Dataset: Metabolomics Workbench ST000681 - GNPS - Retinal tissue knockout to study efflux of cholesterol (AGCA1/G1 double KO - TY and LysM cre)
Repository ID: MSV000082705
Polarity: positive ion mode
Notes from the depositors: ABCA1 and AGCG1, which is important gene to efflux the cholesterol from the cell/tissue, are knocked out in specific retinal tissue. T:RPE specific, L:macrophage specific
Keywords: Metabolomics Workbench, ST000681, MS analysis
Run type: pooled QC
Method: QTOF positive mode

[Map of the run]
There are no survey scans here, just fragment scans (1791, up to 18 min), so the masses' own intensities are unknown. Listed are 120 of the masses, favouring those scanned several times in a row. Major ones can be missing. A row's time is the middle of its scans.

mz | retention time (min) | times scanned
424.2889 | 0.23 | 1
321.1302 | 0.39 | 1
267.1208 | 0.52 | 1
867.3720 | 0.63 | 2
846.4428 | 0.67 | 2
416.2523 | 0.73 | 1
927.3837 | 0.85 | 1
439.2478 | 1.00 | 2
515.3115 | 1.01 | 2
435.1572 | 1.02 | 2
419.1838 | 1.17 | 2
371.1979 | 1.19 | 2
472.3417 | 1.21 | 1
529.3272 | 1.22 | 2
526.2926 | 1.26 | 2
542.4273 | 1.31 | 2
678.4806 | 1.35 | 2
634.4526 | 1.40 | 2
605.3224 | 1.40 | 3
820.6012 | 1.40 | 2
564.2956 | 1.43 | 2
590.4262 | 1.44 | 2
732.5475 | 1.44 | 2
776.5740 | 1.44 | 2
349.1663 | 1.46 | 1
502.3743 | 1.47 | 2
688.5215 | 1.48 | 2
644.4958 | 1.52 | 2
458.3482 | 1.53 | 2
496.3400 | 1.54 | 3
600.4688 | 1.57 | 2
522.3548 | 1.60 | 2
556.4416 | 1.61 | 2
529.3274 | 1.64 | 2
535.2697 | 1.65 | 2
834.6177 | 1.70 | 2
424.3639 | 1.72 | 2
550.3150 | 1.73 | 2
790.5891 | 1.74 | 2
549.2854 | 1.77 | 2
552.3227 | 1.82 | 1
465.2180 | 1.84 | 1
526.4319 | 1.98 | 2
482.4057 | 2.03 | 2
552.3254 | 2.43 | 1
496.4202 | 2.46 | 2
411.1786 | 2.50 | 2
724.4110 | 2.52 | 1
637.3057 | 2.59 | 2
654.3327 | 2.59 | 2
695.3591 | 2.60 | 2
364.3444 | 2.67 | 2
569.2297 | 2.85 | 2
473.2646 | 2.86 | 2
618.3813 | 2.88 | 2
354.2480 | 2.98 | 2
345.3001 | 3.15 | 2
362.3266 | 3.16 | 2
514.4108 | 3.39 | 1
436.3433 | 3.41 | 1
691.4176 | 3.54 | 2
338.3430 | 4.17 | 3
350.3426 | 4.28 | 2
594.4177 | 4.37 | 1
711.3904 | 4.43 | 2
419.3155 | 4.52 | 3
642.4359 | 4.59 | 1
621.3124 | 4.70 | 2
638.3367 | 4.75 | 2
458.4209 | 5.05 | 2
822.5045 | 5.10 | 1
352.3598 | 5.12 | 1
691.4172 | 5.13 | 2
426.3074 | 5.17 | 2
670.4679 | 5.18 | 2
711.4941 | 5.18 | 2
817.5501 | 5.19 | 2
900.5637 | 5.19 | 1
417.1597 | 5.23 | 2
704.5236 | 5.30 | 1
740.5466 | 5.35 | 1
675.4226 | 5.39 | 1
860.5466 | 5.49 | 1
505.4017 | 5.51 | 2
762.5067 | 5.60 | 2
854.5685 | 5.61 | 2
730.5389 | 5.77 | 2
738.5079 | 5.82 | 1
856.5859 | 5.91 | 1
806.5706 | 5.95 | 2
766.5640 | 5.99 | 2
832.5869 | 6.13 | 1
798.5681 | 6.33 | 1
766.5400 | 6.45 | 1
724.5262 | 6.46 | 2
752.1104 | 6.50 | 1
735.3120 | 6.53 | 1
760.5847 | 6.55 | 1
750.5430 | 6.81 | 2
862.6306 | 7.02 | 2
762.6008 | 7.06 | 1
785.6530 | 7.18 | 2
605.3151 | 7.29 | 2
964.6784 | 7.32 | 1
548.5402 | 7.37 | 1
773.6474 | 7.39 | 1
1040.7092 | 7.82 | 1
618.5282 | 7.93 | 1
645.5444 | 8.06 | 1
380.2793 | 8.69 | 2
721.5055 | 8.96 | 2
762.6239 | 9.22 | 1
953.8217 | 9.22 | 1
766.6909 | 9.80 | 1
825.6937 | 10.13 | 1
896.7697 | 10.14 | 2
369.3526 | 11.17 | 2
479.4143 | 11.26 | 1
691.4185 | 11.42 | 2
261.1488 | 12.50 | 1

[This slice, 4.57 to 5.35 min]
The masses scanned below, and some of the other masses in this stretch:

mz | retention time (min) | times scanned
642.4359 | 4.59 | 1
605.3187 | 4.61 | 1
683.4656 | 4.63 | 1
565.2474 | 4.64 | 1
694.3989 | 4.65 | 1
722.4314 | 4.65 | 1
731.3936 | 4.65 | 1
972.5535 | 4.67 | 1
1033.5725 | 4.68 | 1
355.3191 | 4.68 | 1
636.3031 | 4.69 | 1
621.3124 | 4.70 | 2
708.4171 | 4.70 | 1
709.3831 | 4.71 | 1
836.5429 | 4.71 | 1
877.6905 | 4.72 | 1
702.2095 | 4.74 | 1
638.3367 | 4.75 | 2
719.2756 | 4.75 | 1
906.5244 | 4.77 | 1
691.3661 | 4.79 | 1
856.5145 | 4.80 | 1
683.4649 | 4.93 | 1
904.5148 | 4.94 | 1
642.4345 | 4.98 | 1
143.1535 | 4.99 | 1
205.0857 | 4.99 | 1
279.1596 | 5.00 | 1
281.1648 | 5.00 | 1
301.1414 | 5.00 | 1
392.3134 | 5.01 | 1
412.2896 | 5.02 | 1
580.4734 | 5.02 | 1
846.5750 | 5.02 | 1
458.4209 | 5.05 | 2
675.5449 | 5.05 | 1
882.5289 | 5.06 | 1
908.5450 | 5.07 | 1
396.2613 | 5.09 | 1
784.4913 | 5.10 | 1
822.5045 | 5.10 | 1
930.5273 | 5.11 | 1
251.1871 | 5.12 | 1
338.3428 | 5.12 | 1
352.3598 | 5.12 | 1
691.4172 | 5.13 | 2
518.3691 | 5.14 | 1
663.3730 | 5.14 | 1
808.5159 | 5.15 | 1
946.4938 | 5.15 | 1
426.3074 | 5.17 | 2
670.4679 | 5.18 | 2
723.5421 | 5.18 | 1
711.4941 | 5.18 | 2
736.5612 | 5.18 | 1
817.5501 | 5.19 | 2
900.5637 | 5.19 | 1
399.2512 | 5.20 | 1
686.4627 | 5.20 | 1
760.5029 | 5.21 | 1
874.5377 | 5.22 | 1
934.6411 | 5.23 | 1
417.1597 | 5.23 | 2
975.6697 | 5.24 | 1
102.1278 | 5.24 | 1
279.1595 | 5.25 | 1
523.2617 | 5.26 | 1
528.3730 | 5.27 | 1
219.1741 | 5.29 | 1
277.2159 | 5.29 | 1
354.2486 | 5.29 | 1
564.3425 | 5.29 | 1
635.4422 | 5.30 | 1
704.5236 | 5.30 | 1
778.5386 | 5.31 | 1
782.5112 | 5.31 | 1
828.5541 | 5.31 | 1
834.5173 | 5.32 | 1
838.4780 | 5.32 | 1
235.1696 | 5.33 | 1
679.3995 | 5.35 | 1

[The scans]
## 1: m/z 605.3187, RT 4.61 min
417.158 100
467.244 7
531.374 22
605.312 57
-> Ion C33H51O6P2+, likely [M+H]+ of C33H50O6P2; structure open. A better scan would help confirm this. (p = 0.84).
Peaks: 417.158: C19H31O6P2+; 605.312: C33H51O6P2+ precursor
Chance of each structure for C33H50O6P2 [M+H]+: Bis (2,4-di-tert-butylphenyl) pentaerythritol diphosphite, CC(C)(C)c1ccc(OP2OCC3(CO2)COP(Oc2ccc(C(C)(C)C)cc2C(C)(C)C)OC3)c(C(C)(C)C)c1 24%; CC(C)(C)c1cccc(C(C)(C)C)c1OP1OCC2(CO1)COP(Oc1c(C(C)(C)C)cccc1C(C)(C)C)OC2 5%; CC(C)Cc1ccc(OP2OCC3(COP(Oc4ccc(C(C)(C)C)cc4CC(C)C)OC3)CO2)c(C(C)(C)C)c1 3%; not listed 68%

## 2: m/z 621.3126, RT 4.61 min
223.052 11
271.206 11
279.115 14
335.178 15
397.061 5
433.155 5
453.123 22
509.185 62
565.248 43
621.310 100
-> Ion C33H51O7P2+, likely [M+H]+ of C33H50O7P2; structure open. (p = 0.95). Likely class: Benzene and substituted derivatives.
Peaks: 223.052: C11H12O3P+; 271.206: C19H27O+; 397.061: C17H19O7P2+; 433.155: C19H31O7P2+; 453.123: C21H27O7P2+; 509.185: C25H35O7P2+; 565.248: C29H43O7P2+; 621.310: C33H51O7P2+ precursor

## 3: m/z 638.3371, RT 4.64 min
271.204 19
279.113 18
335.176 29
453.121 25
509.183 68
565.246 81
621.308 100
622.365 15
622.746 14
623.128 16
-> Appears at about the same time as scan 2, and the two masses fit one molecule, C33H50O7P2, as [M+H]+ there and [M+NH4]+ here. That would make the ion C33H54NO7P2+.
Peaks: 271.204: C19H27O+; 453.121: C21H27O7P2+; 509.183: C25H35O7P2+; 565.246: C29H43O7P2+; 621.308: C33H51O7P2+
Chance of each structure for C33H50O7P2 [M+NH4]+: CC(C)(C)c1ccc(OP2OCC3(CO2)COP(=O)(Oc2ccc(C(C)(C)C)cc2C(C)(C)C)OC3)c(C(C)(C)C)c1 39%; not listed 61%

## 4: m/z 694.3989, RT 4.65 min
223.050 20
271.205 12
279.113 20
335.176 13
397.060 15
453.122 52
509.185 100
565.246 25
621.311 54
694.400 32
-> Ranked ion formulas (unconfirmed): C37H60NO9S+ 0.13. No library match.

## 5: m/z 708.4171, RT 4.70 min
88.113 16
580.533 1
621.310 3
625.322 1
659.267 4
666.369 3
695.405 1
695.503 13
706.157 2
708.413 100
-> Mass differences fit C3H6 to 666.369. Small ions: 88.113 C5H14N+. No confident formula. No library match.

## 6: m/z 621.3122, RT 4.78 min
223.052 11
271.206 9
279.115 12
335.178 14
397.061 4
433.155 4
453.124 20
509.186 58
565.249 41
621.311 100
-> Ion C33H51O7P2+, likely [M+H]+ of C33H50O7P2; structure open. (p = 0.95). Likely class: Benzene and substituted derivatives.
Peaks: 223.052: C11H12O3P+; 271.206: C19H27O+; 397.061: C17H19O7P2+; 433.155: C19H31O7P2+; 453.124: C21H27O7P2+; 509.186: C25H35O7P2+; 565.249: C29H43O7P2+; 621.311: C33H51O7P2+ precursor

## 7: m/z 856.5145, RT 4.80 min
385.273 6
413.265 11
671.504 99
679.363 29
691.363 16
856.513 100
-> [M+H]+ of PS 42:10, C48H74NO10P (rule-based lipid annotation).
Peaks: 679.363: C36H56O10P+; 691.363: C37H56O10P+; 856.513: C48H75NO10P+ precursor

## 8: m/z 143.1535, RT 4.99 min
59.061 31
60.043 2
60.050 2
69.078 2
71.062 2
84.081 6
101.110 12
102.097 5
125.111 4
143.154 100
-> Ion C8H19N2+, likely [M+H]+ of C8H18N2; structure open. (p = 0.86). Likely class: Organonitrogen compounds.
Peaks: 59.061: C2H7N2+; 84.081: C5H10N+; 143.154: C8H19N2+ precursor
Chance of each structure for C8H18N2 [M+H]+: N,N'-di(propan-2-yl)ethene-1,2-diamine, CC(C)NC=CNC(C)C 6%; N,N'-di(propan-2-yl)ethanimidamide, CC(=NC(C)C)NC(C)C 6%; not listed 88%

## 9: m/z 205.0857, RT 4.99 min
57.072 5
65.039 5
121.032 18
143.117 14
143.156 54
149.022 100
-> Ion formula C12H13O3+; adduct and structure open. May be an in-source fragment. (p = 1.00).
Peaks: 65.039: C5H5+; 149.022: C8H5O3+

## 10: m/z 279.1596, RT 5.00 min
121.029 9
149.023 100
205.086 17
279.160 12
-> Tentatively Dibutyl phthalate, CCCCOC(=O)c1ccccc1C(=O)OCCCC or a related isomer (C16H22O4, [M+H]+). (p = 0.52). Likely class: Benzene and substituted derivatives.
Peaks: 121.029: C7H5O2+; 149.023: C8H5O3+; 205.086: C12H13O3+; 279.160: C16H23O4+ precursor

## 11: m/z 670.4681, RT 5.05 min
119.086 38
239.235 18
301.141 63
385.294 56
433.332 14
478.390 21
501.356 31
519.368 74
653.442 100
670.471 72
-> Tentative composition C40H64NO7+. (p = 0.62).
Peaks: 119.086: C9H11+; 239.235: C16H31O+; 301.141: C18H21O4+; 385.294: C22H41O5+; 433.332: C27H45O4+; 478.390: C29H52NO4+; 501.356: C31H49O5+; 519.368: C31H51O6+; 653.442: C40H61O7+; 670.471: C40H64NO7+ precursor

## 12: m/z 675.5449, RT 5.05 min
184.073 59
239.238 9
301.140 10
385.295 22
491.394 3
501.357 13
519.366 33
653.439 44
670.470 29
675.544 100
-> Lipid: SM 32:1;O2 (C37H75N2O6P, [M+H]+).
Peaks: 184.073: C5H15NO4P+; 239.238: C16H31O+; 491.394: C26H56N2O4P+; 675.544: C37H76N2O6P+ precursor

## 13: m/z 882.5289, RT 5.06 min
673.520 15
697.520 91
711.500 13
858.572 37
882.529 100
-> Fragments are those of a phosphatidylserine. Mass fits PS 44:11, C50H76NO10P, as [M+H]+.

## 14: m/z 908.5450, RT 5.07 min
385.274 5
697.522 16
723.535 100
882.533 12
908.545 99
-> Fragments are those of a phosphatidylserine. Mass fits PS 46:12, C52H78NO10P, as [M+H]+.
Peaks: 882.533: C50H77NO10P+; 908.545: C52H79NO10P+ precursor

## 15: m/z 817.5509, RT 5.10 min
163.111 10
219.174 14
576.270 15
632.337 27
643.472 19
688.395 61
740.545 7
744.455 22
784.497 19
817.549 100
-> Tentative composition C48H73N4O7+. A better scan would help confirm this. (p = 0.62).
Peaks: 163.111: C11H15O+; 219.174: C15H23O+; 576.270: C32H38N3O7+; 632.337: C36H46N3O7+; 688.395: C40H54N3O7+; 744.455: C44H62N3O7+; 817.549: C48H73N4O7+ precursor

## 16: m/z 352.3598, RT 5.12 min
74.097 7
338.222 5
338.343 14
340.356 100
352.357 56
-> Ranked ion formulas (unconfirmed): C23H46NO+ 0.59. If right, neutral C23H45NO, [M+H]+. Assuming C23H46NO+: fragment formulas: 338.343 C22H44NO+, 74.097 C4H12N+. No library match.

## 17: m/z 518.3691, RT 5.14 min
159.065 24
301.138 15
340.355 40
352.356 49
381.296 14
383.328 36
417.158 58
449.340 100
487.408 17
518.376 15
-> Tentative composition C27H52NO8+. The call may need more than this one scan. Some main peaks are unassigned, so the spectrum may be mixed.

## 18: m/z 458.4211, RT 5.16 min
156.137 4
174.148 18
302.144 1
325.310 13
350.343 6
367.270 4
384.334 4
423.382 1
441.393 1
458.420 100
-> Ranked ion formulas (unconfirmed): C27H56NO4+ 0.85. Assuming C27H56NO4+: fragments: 441.393 C27H53O4+, 423.382 C27H51O3+, 325.310 C21H41O2+, 174.148 C9H20NO2+, 156.137 C9H18NO+. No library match.

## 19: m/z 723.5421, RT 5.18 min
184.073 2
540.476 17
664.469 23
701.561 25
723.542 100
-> Tentative composition C39H77N2NaO6P+. (p = 0.84). Likely class: Sphingolipids.
Peaks: 664.469: C36H68NNaO6P+; 723.542: C39H77N2NaO6P+ precursor

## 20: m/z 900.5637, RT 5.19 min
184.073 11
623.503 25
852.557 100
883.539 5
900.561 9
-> Tentative composition C47H83NO13P+.

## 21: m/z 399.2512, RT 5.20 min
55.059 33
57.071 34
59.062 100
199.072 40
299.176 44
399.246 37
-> Tentative composition C18H40O7P+.

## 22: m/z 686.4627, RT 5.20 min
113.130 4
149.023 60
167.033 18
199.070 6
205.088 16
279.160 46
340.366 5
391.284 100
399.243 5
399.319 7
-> Ion C40H64NO8+, likely [M+NH4]+ of C40H60O8; structure open. (p = 0.78). Likely class: Benzene and substituted derivatives. Another ion of the same compound would help confirm this.
Peaks: 149.023: C8H5O3+; 167.033: C8H7O4+; 279.160: C16H23O4+; 391.284: C24H39O4+

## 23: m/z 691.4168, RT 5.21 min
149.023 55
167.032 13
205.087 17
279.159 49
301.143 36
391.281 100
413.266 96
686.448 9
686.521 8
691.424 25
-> Appears at about the same time as scan 22, and together they fit one molecule, C40H60O8, as [M+NH4]+ there and [M+Na]+ here. So this ion is probably C40H60NaO8+.
Peaks: 149.023: C8H5O3+; 205.087: C12H13O3+; 279.159: C16H23O4+; 691.424: C40H60NaO8+ precursor

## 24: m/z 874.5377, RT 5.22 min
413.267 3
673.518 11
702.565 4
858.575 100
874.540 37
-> Tentative composition C43H82NNaO13P+. Another ion of the same compound would help confirm this. Some main peaks are unassigned, so the spectrum may be mixed.

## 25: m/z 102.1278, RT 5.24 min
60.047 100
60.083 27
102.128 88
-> Tentative composition C6H16N+. Some main peaks are unassigned, so the spectrum may be mixed.

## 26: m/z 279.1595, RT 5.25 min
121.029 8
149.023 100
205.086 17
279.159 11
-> Tentatively Dibutyl phthalate, CCCCOC(=O)c1ccccc1C(=O)OCCCC or a related isomer (C16H22O4, [M+H]+). (p = 0.52). Likely class: Benzene and substituted derivatives.
Peaks: 121.029: C7H5O2+; 149.023: C8H5O3+; 205.086: C12H13O3+; 279.159: C16H23O4+ precursor

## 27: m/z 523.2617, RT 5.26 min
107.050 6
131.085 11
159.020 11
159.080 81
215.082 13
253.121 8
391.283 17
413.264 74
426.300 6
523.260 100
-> Small ions: 131.085 C10H11+, 107.050 C7H7O+. Ranked ion formulas (unconfirmed): C21H39N4O11+ 0.08. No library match.

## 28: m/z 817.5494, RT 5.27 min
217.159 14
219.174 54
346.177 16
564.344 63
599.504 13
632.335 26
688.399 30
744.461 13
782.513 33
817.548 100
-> Ion C48H73N4O7+, likely [M+NH4]+ of C48H69N3O7; structure open. (p = 0.74).
Peaks: 217.159: C15H21O+; 219.174: C15H23O+; 564.344: C33H46N3O5+; 632.335: C36H46N3O7+; 688.399: C40H54N3O7+; 744.461: C44H62N3O7+; 782.513: C48H68N3O6+; 817.548: C48H73N4O7+ precursor
Chance of each structure for C48H69N3O7 [M+NH4]+: CC(C)(C)c1cc(Cn2c(=O)n(Cc3cc(C(C)(C)C)c(O)c(C(C)(C)C)c3)c(=O)n(C(O)c3cc(C(C)(C)C)c(O)c(C(C)(C)C)c3)c2=O)cc(C(C)(C)C)c1O (in silico) 12%; CC(C)(C)c1cc(Cn2c(=O)n(Cc3cc(C(C)(C)C)c(O)c(C(C)(C)C)c3)c(=O)n(Cc3cc(C(C)(C)C)c(O)c(C(C)(C)CO)c3)c2=O)cc(C(C)(C)C)c1O (in silico) 4%; not listed 84%

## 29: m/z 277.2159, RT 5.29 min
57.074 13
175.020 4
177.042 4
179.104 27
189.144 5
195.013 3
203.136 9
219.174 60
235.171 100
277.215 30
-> Ion C18H29O2+, likely [M+H]+ of C18H28O2; structure open. A better scan would help confirm this. (p = 0.91).
Peaks: 219.174: C15H23O+; 235.171: C15H23O2+; 277.215: C18H29O2+ precursor

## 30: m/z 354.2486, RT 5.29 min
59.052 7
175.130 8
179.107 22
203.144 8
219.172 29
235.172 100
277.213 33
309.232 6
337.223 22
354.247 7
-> Tentative composition C16H36NO7+. The call may need more than this one scan. Some main peaks are unassigned, so the spectrum may be mixed.

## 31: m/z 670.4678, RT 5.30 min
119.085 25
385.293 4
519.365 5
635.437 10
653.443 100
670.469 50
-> Ion C40H64NO7+, likely [M+NH4]+ of C40H60O7; structure open. (p = 0.77).
Peaks: 119.085: C9H11+; 519.365: C31H51O6+; 653.443: C40H61O7+; 670.469: C40H64NO7+ precursor

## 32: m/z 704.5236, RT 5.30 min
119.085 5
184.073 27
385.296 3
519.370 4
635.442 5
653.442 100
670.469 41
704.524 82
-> Ion formula C38H75NO8P+; adduct and structure open. A better scan would help confirm this. Some main peaks are unassigned, so the spectrum may be mixed.

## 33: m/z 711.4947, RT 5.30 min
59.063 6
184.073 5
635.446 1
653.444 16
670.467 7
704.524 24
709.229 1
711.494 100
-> Tentative composition C40H72O8P+. Another ion of the same compound would help confirm this.

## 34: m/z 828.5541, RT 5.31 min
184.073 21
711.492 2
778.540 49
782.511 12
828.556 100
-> Ion C48H79NO8P+, likely [M+H]+ of C48H78NO8P; structure open. (p = 0.74).
Peaks: 184.073: C5H15NO4P+; 778.540: C44H77NO8P+; 782.511: C46H73NO7P+; 828.556: C48H79NO8P+ precursor

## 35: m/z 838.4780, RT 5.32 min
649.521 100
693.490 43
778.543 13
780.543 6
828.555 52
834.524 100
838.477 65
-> Tentative composition C48H69KN3O7+. Another ion of the same compound would help confirm this.

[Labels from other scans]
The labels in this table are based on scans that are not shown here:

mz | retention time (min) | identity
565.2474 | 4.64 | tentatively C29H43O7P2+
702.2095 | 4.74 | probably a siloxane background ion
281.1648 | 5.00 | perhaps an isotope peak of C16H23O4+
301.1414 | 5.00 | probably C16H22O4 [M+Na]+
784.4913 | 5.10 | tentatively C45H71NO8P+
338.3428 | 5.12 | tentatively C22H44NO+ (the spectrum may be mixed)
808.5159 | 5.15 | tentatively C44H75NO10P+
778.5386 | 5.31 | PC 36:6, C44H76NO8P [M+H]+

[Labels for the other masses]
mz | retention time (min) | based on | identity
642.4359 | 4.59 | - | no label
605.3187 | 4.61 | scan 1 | probably C33H50O6P2 [M+H]+
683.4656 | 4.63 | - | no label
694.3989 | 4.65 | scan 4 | no label
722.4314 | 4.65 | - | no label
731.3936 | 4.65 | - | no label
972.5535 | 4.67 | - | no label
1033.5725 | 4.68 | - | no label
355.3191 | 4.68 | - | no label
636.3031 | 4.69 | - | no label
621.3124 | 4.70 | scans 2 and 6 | probably C33H50O7P2 [M+H]+
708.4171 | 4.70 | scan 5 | no label
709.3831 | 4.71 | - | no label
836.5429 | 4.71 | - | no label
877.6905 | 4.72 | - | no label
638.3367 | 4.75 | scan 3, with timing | probably [M+NH4]+ of the molecule that gives 621.3124 (C33H50O7P2)
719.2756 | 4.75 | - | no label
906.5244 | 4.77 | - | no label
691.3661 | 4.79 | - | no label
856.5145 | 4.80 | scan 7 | PS 42:10, C48H74NO10P [M+H]+
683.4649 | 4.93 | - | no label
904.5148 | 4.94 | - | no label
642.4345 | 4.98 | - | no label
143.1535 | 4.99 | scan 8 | probably C8H18N2 [M+H]+
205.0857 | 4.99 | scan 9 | C12H13O3+
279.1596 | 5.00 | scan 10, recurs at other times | tentatively Dibutyl phthalate or an isomer, C16H22O4 [M+H]+, usually a lab contaminant (perhaps background, or a peak's tail)
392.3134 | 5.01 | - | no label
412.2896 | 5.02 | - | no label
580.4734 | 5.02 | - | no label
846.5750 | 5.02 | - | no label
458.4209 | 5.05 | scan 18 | no label
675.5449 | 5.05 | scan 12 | SM 32:1;O2, C37H75N2O6P [M+H]+
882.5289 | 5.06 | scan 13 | PS 44:11, C50H76NO10P [M+H]+
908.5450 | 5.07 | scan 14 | PS 46:12, C52H78NO10P [M+H]+
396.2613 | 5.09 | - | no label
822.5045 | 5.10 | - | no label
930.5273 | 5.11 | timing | probably [M+Na]+ of the molecule that gives 908.5450 (PS 46:12)
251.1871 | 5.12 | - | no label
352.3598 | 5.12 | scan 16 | no label
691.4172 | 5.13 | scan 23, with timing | probably [M+Na]+ of the molecule that gives 686.4627 (C40H60O8)
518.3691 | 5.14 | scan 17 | tentatively C27H52NO8+ (the spectrum may be mixed)
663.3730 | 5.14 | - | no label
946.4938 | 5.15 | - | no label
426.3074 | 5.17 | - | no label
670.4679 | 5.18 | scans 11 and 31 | probably C40H60O7 [M+NH4]+
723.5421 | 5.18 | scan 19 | tentatively C39H77N2NaO6P+
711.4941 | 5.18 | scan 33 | tentatively C40H72O8P+
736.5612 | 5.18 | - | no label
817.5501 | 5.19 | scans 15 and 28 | probably C48H69N3O7 [M+NH4]+
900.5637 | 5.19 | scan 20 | tentatively C47H83NO13P+
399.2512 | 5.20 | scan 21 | tentatively C18H40O7P+
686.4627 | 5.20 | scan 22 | probably C40H60O8 [M+NH4]+
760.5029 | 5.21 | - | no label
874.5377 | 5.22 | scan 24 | tentatively C43H82NNaO13P+ (the spectrum may be mixed)
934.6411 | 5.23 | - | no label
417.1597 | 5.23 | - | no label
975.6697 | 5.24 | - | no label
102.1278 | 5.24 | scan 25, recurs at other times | tentatively C6H16N+ (the spectrum may be mixed) (perhaps background, or a peak's tail)
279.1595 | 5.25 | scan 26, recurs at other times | tentatively Dibutyl phthalate or an isomer, C16H22O4 [M+H]+, usually a lab contaminant (perhaps background, or a peak's tail)
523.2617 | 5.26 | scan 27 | no label
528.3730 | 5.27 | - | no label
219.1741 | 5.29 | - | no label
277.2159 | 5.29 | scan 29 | probably C18H28O2 [M+H]+
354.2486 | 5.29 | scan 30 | tentatively C16H36NO7+ (the spectrum may be mixed)
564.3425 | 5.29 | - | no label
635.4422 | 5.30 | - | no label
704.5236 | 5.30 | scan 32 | probably C38H75NO8P+ (the spectrum may be mixed)
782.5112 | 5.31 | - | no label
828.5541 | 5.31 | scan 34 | probably C48H78NO8P [M+H]+
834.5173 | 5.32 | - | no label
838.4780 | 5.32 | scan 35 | tentatively C48H69KN3O7+
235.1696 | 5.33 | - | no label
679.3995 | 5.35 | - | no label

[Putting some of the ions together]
- At 4.70 min, 2 masses probably come from one molecule, C33H50O7P2: 621.3124 [M+H]+ and 638.3367 [M+NH4]+.
- At 5.07 min, 2 masses probably come from one molecule, PS 46:12 (C52H78NO10P): 908.5450 [M+H]+ and 930.5273 [M+Na]+.
- At 5.20 min, 2 masses probably come from one molecule, C40H60O8: 686.4627 [M+NH4]+ and 691.4172 [M+Na]+.